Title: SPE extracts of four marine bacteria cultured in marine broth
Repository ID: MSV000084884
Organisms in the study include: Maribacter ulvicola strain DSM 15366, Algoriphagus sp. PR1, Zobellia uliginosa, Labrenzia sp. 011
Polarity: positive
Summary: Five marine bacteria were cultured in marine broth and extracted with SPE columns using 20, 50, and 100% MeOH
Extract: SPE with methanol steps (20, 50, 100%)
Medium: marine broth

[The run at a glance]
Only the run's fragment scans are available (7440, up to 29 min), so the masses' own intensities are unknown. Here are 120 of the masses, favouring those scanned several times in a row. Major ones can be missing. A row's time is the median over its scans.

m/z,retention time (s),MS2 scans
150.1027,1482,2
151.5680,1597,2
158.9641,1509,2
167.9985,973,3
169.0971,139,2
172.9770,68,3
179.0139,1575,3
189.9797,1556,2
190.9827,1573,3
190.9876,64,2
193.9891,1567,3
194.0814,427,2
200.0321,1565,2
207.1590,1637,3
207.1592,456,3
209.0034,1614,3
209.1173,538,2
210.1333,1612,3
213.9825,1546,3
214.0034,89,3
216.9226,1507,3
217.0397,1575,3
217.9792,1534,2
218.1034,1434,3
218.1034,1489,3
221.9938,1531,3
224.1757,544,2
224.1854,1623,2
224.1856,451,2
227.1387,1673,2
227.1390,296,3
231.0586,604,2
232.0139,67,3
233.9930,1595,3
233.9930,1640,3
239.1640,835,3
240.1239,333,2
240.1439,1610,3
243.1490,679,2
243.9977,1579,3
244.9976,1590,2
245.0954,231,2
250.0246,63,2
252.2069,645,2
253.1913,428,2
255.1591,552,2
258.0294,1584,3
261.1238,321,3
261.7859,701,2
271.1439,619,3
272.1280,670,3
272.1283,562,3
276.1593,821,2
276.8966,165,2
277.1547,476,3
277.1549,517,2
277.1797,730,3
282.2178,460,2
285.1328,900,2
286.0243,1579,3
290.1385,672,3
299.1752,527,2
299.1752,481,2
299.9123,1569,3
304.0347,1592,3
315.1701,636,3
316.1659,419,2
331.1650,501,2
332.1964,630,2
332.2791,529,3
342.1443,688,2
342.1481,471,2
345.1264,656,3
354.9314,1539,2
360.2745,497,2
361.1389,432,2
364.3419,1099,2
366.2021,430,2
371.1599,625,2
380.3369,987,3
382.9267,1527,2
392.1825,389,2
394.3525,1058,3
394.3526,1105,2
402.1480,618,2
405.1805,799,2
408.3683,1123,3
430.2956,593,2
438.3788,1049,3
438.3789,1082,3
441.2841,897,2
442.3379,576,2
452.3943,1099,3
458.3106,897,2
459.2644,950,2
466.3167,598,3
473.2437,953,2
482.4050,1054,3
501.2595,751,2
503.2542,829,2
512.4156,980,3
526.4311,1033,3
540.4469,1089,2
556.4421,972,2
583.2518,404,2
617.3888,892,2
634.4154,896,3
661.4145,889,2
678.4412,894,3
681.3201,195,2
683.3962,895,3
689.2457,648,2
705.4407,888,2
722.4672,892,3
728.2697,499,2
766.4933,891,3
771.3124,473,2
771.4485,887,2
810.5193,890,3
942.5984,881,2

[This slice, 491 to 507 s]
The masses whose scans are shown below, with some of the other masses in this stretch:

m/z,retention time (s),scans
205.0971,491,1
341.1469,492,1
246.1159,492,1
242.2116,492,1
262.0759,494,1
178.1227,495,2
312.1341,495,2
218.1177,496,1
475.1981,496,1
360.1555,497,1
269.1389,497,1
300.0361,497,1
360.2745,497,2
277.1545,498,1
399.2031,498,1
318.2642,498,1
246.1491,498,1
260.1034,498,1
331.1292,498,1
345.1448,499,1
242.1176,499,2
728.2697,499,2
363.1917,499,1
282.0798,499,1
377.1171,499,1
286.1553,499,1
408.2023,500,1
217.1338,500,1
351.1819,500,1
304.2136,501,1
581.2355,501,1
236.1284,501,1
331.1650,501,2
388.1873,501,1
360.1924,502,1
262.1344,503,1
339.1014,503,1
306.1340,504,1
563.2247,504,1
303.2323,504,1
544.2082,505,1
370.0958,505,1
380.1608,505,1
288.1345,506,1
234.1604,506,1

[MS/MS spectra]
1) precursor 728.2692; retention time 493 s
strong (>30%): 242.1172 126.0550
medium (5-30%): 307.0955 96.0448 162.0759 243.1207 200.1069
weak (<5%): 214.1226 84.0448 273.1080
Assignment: Small ions: 126.0550 C6H8NO2+, 96.0448 C5H6NO+.

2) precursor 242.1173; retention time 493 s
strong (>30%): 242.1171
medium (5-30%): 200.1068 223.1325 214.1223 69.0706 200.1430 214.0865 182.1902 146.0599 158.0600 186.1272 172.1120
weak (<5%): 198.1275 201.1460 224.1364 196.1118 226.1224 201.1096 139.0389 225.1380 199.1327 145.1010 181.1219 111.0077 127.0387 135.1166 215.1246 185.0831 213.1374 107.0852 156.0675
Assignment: Composition C15H16NO2+; not identified further.
Peak assignments: 69.0706: C5H9+; 145.1010: C11H13+ (loss of C4H3NO2); 146.0599: C9H8NO+ (loss of C6H8O); 158.0600: C10H8NO+ (loss of C5H8O); 172.1120: C12H14N+ (loss of C3H2O2); 186.1272: C13H16N+ (loss of C2O2); 196.1118: C14H14N+ (loss of CH2O2); 198.1275: C14H16N+ (loss of CO2); 200.1068: C13H14NO+ (loss of C2H2O); 214.0865: C13H12NO2+ (loss of C2H4); 214.1223: C14H16NO+ (loss of CO); 242.1171: C15H16NO2+ precursor

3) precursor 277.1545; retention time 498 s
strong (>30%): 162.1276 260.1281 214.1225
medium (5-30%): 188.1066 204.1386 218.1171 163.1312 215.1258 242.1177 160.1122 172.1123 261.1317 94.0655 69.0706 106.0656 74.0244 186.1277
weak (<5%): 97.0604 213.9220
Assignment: C15H21N2O3+; most likely C15H20N2O3 as [M+H]+. No structure assigned.
Peak assignments: 69.0706: C5H9+; 74.0244: C2H4NO2+; 94.0655: C6H8N+; 106.0656: C7H8N+; 160.1122: C11H14N+; 162.1276: C11H16N+; 172.1123: C12H14N+; 186.1277: C13H16N+ (loss of C2H5NO3); 188.1066: C12H14NO+ (loss of C3H7NO2); 204.1386: C13H18NO+ (loss of C2H3NO2); 214.1225: C14H16NO+ (loss of CH5NO2); 218.1171: C13H16NO2+ (loss of C2H5NO); 242.1177: C15H16NO2+ (loss of H2O + NH3); 260.1281: C15H18NO3+ (loss of NH3)

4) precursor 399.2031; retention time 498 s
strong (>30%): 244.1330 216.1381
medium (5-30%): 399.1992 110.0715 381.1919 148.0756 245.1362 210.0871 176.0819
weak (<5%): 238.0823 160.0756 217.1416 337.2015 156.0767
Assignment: C21H27N4O4+; most likely C21H26N4O4 as [M+H]+. No structure assigned.
Peak assignments: 110.0715: C5H8N3+; 148.0756: C9H10NO+; 176.0819: C9H10N3O+; 210.0871: C9H12N3O3+; 216.1381: C14H18NO+; 244.1330: C15H18NO2+; 381.1919: C21H25N4O3+ (loss of H2O); 399.1992: C21H27N4O4+ precursor

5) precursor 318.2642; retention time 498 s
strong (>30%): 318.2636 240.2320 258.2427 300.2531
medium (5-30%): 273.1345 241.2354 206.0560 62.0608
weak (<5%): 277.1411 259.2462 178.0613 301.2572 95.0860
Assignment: C17H36NO4+; most likely C17H35NO4 as [M+H]+. No structure assigned.
Peak assignments: 62.0608: C2H8NO+; 240.2320: C15H30NO+ (loss of C2H6O3); 258.2427: C15H32NO2+ (loss of C2H4O2); 300.2531: C17H34NO3+ (loss of H2O); 318.2636: C17H36NO4+ precursor
Possible structures for C17H35NO4 [M+H]+ (probability): 9% 2-(hydroxymethyl)-2-undecylpiperidine-3,4,5-triol, CCCCCCCCCCCC1(CO)NCC(O)C(O)C1O; 7% 3-[2-hydroxydodecyl(2-hydroxyethyl)amino]propanoic acid, CCCCCCCCCCC(O)CN(CCO)CCC(=O)O; 4% [13-amino-14-hydroxy-13-(hydroxymethyl)tetradecyl] acetate, CC(=O)OCCCCCCCCCCCCC(N)(CO)CO; 80% not listed

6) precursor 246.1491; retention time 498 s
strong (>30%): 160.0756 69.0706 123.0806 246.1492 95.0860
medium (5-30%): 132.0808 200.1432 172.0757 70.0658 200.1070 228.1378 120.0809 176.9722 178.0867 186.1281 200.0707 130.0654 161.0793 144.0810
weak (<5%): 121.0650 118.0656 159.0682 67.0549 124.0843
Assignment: Composition C15H20NO2+; not identified further.
Peak assignments: 67.0549: C5H7+; 69.0706: C5H9+; 70.0658: C4H8N+; 95.0860: C7H11+; 118.0656: C8H8N+; 120.0809: C8H10N+; 121.0650: C8H9O+; 123.0806: C8H11O+; 130.0654: C9H8N+; 132.0808: C9H10N+; 144.0810: C10H10N+; 160.0756: C10H10NO+ (loss of C5H10O); 172.0757: C11H10NO+ (loss of C4H10O); 178.0867: C10H12NO2+ (loss of C5H8); 186.1281: C13H16N+ (loss of C2H4O2); 200.1070: C13H14NO+ (loss of C2H6O); 200.1432: C14H18N+ (loss of CH2O2); 228.1378: C15H18NO+ (loss of H2O); 246.1492: C15H20NO2+ precursor

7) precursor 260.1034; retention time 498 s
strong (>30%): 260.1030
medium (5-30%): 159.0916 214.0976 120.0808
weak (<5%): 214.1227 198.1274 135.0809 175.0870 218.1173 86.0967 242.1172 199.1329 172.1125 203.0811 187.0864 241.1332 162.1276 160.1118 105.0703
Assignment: Ion formula probably C13H14N3O3+.
Peak assignments: 120.0808: C8H10N+; 135.0809: C9H11O+; 159.0916: C10H11N2+; 172.1125: C12H14N+ (loss of CN2O3); 175.0870: C10H11N2O+ (loss of C3H3NO2); 203.0811: C11H11N2O2+ (loss of C2H3NO); 214.0976: C12H12N3O+ (loss of CH2O2); 260.1030: C13H14N3O3+ precursor

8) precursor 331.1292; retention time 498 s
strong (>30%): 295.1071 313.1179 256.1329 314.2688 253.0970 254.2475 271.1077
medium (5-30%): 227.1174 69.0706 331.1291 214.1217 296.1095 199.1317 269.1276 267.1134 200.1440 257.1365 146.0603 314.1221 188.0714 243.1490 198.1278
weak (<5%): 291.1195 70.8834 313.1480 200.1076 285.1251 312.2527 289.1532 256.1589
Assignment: C17H19N2O5+; most likely C17H18N2O5 as [M+H]+. No structure assigned.
Peak assignments: 69.0706: C5H9+; 146.0603: C9H8NO+; 188.0714: C11H10NO2+; 198.1278: C14H16N+; 200.1440: C14H18N+; 214.1217: C14H16NO+; 227.1174: C14H15N2O+; 243.1490: C15H19N2O+ (loss of C2O4); 253.0970: C15H13N2O2+ (loss of C2H6O3); 256.1329: C16H18NO2+ (loss of CHNO3); 267.1134: C16H15N2O2+ (loss of CH2O2 + H2O); 269.1276: C16H17N2O2+ (loss of CH2O3); 271.1077: C15H15N2O3+ (loss of C2H4O2); 295.1071: C17H15N2O3+ (loss of 2 H2O); 313.1179: C17H17N2O4+ (loss of H2O); 331.1291: C17H19N2O5+ precursor

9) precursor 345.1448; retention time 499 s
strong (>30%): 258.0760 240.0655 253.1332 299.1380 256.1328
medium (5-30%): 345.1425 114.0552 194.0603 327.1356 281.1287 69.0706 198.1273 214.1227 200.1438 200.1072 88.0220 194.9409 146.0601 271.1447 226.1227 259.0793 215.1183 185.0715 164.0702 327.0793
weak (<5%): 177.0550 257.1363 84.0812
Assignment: Level 4: C18H20N2O5 | [M+H]+.
Peak assignments: 69.0706: C5H9+; 114.0552: C5H8NO2+; 146.0601: C9H8NO+; 164.0702: C9H10NO2+; 185.0715: C11H9N2O+; 194.0603: C13H8NO+; 198.1273: C14H16N+; 200.1072: C13H14NO+; 200.1438: C14H18N+; 214.1227: C14H16NO+; 215.1183: C13H15N2O+; 226.1227: C15H16NO+; 240.0655: C14H10NO3+; 253.1332: C16H17N2O+ (loss of C2H4O4); 256.1328: C16H18NO2+ (loss of C2H3NO3); 258.0760: C14H12NO4+ (loss of C4H9NO); 271.1447: C16H19N2O2+ (loss of C2H2O3); 281.1287: C17H17N2O2+ (loss of CH2O2 + H2O); 299.1380: C17H19N2O3+ (loss of CH2O2); 327.1356: C18H19N2O4+ (loss of H2O); 345.1425: C18H21N2O5+ precursor

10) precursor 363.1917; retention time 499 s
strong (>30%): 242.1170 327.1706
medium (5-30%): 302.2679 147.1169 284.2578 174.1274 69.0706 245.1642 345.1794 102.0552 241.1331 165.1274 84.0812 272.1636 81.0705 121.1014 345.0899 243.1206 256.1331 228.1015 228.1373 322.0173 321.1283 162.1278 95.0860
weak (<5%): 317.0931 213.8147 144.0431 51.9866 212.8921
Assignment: Ion formula probably C19H27N2O5+.
Peak assignments: 69.0706: C5H9+; 81.0705: C6H9+; 84.0812: C5H10N+; 95.0860: C7H11+; 102.0552: C4H8NO2+; 121.1014: C9H13+; 147.1169: C11H15+; 162.1278: C11H16N+; 165.1274: C11H17O+; 174.1274: C12H16N+; 228.1015: C14H14NO2+; 228.1373: C15H18NO+; 241.1331: C15H17N2O+; 242.1170: C15H16NO2+; 245.1642: C15H21N2O+; 256.1331: C16H18NO2+; 272.1636: C17H22NO2+ (loss of C2H5NO3); 327.1706: C19H23N2O3+ (loss of 2 H2O); 345.1794: C19H25N2O4+ (loss of H2O)

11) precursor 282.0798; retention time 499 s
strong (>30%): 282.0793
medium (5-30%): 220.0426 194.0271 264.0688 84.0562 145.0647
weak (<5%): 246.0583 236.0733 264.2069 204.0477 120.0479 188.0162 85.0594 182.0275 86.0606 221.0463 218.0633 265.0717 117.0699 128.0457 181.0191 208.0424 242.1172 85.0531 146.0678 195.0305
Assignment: Composition C13H16NO4S+; not identified further.
Peak assignments: 117.0699: C9H9+; 120.0479: C4H10NOS+; 145.0647: C10H9O+; 182.0275: C8H8NO2S+; 188.0162: C10H6NOS+; 194.0271: C9H8NO2S+ (loss of C4H8O2); 204.0477: C11H10NOS+ (loss of C2H6O3); 208.0424: C10H10NO2S+ (loss of C3H6O2); 218.0633: C12H12NOS+ (loss of CH2O2 + H2O); 220.0426: C11H10NO2S+ (loss of C2H6O2); 236.0733: C12H14NO2S+ (loss of CH2O2); 246.0583: C13H12NO2S+ (loss of 2 H2O); 264.0688: C13H14NO3S+ (loss of H2O); 282.0793: C13H16NO4S+ precursor

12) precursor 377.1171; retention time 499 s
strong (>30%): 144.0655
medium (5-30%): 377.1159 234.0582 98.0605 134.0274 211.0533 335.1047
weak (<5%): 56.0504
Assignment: C18H21N2O5S+; most likely C18H20N2O5S as [M+H]+. No structure assigned.
Peak assignments: 98.0605: C5H8NO+; 134.0274: C4H8NO2S+; 144.0655: C6H10NO3+; 234.0582: C12H12NO2S+; 335.1047: C16H19N2O4S+ (loss of C2H2O); 377.1159: C18H21N2O5S+ precursor
Possible structures for C18H20N2O5S [M+H]+ (probability): 35% CNC(=O)CCC(NS(=O)(=O)c1ccc(-c2ccccc2)cc1)C(=O)O; 4% CSc1ccc(N2CC(C(=O)OCC(=O)N3CCCC3=O)CC2=O)cc1; 3% CSc1cccc(N2CC(C(=O)OCC(=O)N3CCCC3=O)CC2=O)c1; 58% not listed

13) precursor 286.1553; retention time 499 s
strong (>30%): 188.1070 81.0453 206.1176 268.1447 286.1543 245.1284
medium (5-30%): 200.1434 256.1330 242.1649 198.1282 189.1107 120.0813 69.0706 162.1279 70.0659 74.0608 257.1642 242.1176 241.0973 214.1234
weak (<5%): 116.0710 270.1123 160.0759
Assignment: Composition C16H20N3O2+; not identified further.
Peak assignments: 69.0706: C5H9+; 70.0659: C4H8N+; 74.0608: C3H8NO+; 81.0453: C4H5N2+; 120.0813: C8H10N+; 162.1279: C11H16N+; 188.1070: C12H14NO+ (loss of C4H6N2O); 198.1282: C14H16N+ (loss of C2H4N2O2); 200.1434: C14H18N+ (loss of C2H2N2O2); 206.1176: C12H16NO2+ (loss of C4H4N2); 214.1234: C14H16NO+ (loss of C2H4N2O); 241.0973: C14H13N2O2+ (loss of C2H7N); 242.1176: C15H16NO2+ (loss of CH4N2); 242.1649: C15H20N3+ (loss of CO2); 245.1284: C14H17N2O2+ (loss of C2H3N); 268.1447: C16H18N3O+ (loss of H2O); 286.1543: C16H20N3O2+ precursor

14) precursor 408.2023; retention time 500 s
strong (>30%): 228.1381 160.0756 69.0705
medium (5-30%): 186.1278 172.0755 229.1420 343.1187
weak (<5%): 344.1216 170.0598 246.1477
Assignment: Losses from the precursor: C6H12O6 to 228.1381. Small ions: 69.0705 C5H9+.

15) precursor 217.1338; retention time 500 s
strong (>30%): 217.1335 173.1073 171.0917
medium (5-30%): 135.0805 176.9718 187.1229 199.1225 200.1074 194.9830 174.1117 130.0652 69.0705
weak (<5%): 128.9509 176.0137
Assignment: Composition C13H17N2O+; not identified further.
Peak assignments: 69.0705: C5H9+; 130.0652: C9H8N+ (loss of C4H9NO); 135.0805: C9H11O+ (loss of C4H6N2); 171.0917: C11H11N2+ (loss of C2H6O); 173.1073: C11H13N2+ (loss of C2H4O); 187.1229: C12H15N2+ (loss of CH2O); 199.1225: C13H15N2+ (loss of H2O); 200.1074: C13H14NO+ (loss of NH3); 217.1335: C13H17N2O+ precursor

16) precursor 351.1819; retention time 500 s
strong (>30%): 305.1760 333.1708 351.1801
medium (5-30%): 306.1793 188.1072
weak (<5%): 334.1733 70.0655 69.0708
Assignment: Ion formula probably C20H23N4O2+.
Peak assignments: 188.1072: C12H14NO+; 305.1760: C19H21N4+ (loss of CH2O2); 333.1708: C20H21N4O+ (loss of H2O); 351.1801: C20H23N4O2+ precursor

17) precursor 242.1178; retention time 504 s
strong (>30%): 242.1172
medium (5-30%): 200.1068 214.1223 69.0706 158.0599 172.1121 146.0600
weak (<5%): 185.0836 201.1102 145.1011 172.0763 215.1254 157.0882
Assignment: Composition C15H16NO2+; not identified further.
Peak assignments: 69.0706: C5H9+; 145.1011: C11H13+ (loss of C4H3NO2); 146.0600: C9H8NO+ (loss of C6H8O); 158.0599: C10H8NO+ (loss of C5H8O); 172.0763: C11H10NO+ (loss of C4H6O); 172.1121: C12H14N+ (loss of C3H2O2); 200.1068: C13H14NO+ (loss of C2H2O); 214.1223: C14H16NO+ (loss of CO); 242.1172: C15H16NO2+ precursor

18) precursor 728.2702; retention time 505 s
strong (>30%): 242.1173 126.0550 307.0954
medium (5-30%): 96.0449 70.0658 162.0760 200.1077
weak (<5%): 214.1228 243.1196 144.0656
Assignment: Small ions: 96.0449 C5H6NO+, 70.0658 C4H8N+. Ranked ion formulas (unconfirmed): C40H42NO12+, score 0.46.

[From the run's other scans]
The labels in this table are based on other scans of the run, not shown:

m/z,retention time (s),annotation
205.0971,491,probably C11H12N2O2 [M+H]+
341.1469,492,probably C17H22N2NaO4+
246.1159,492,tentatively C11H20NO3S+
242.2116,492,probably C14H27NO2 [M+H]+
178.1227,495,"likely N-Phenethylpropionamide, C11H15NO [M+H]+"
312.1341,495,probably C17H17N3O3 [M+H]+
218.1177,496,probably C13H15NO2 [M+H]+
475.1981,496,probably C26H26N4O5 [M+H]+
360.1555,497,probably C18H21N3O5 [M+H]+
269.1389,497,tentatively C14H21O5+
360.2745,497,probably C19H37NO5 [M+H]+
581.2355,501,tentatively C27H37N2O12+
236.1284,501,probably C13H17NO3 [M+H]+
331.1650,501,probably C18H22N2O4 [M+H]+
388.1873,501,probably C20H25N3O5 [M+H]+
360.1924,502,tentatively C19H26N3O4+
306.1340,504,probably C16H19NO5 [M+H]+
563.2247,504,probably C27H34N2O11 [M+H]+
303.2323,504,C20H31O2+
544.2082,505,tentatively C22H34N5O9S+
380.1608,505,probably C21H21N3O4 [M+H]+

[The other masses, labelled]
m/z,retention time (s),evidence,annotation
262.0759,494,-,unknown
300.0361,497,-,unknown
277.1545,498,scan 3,probably C15H20N2O3 [M+H]+
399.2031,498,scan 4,probably C21H26N4O4 [M+H]+
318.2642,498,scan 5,probably C17H35NO4 [M+H]+
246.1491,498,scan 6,C15H20NO2+
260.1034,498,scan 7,tentatively C13H14N3O3+
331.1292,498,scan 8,probably C17H18N2O5 [M+H]+
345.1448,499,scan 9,probably C18H20N2O5 [M+H]+
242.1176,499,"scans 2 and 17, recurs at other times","C15H16NO2+ (perhaps background, or a peak's tail)"
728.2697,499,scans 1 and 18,unknown
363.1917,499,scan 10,tentatively C19H27N2O5+
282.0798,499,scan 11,C13H16NO4S+
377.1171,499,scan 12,probably C18H20N2O5S [M+H]+
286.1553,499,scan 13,C16H20N3O2+
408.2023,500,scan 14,unknown
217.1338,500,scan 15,C13H17N2O+
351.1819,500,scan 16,tentatively C20H23N4O2+
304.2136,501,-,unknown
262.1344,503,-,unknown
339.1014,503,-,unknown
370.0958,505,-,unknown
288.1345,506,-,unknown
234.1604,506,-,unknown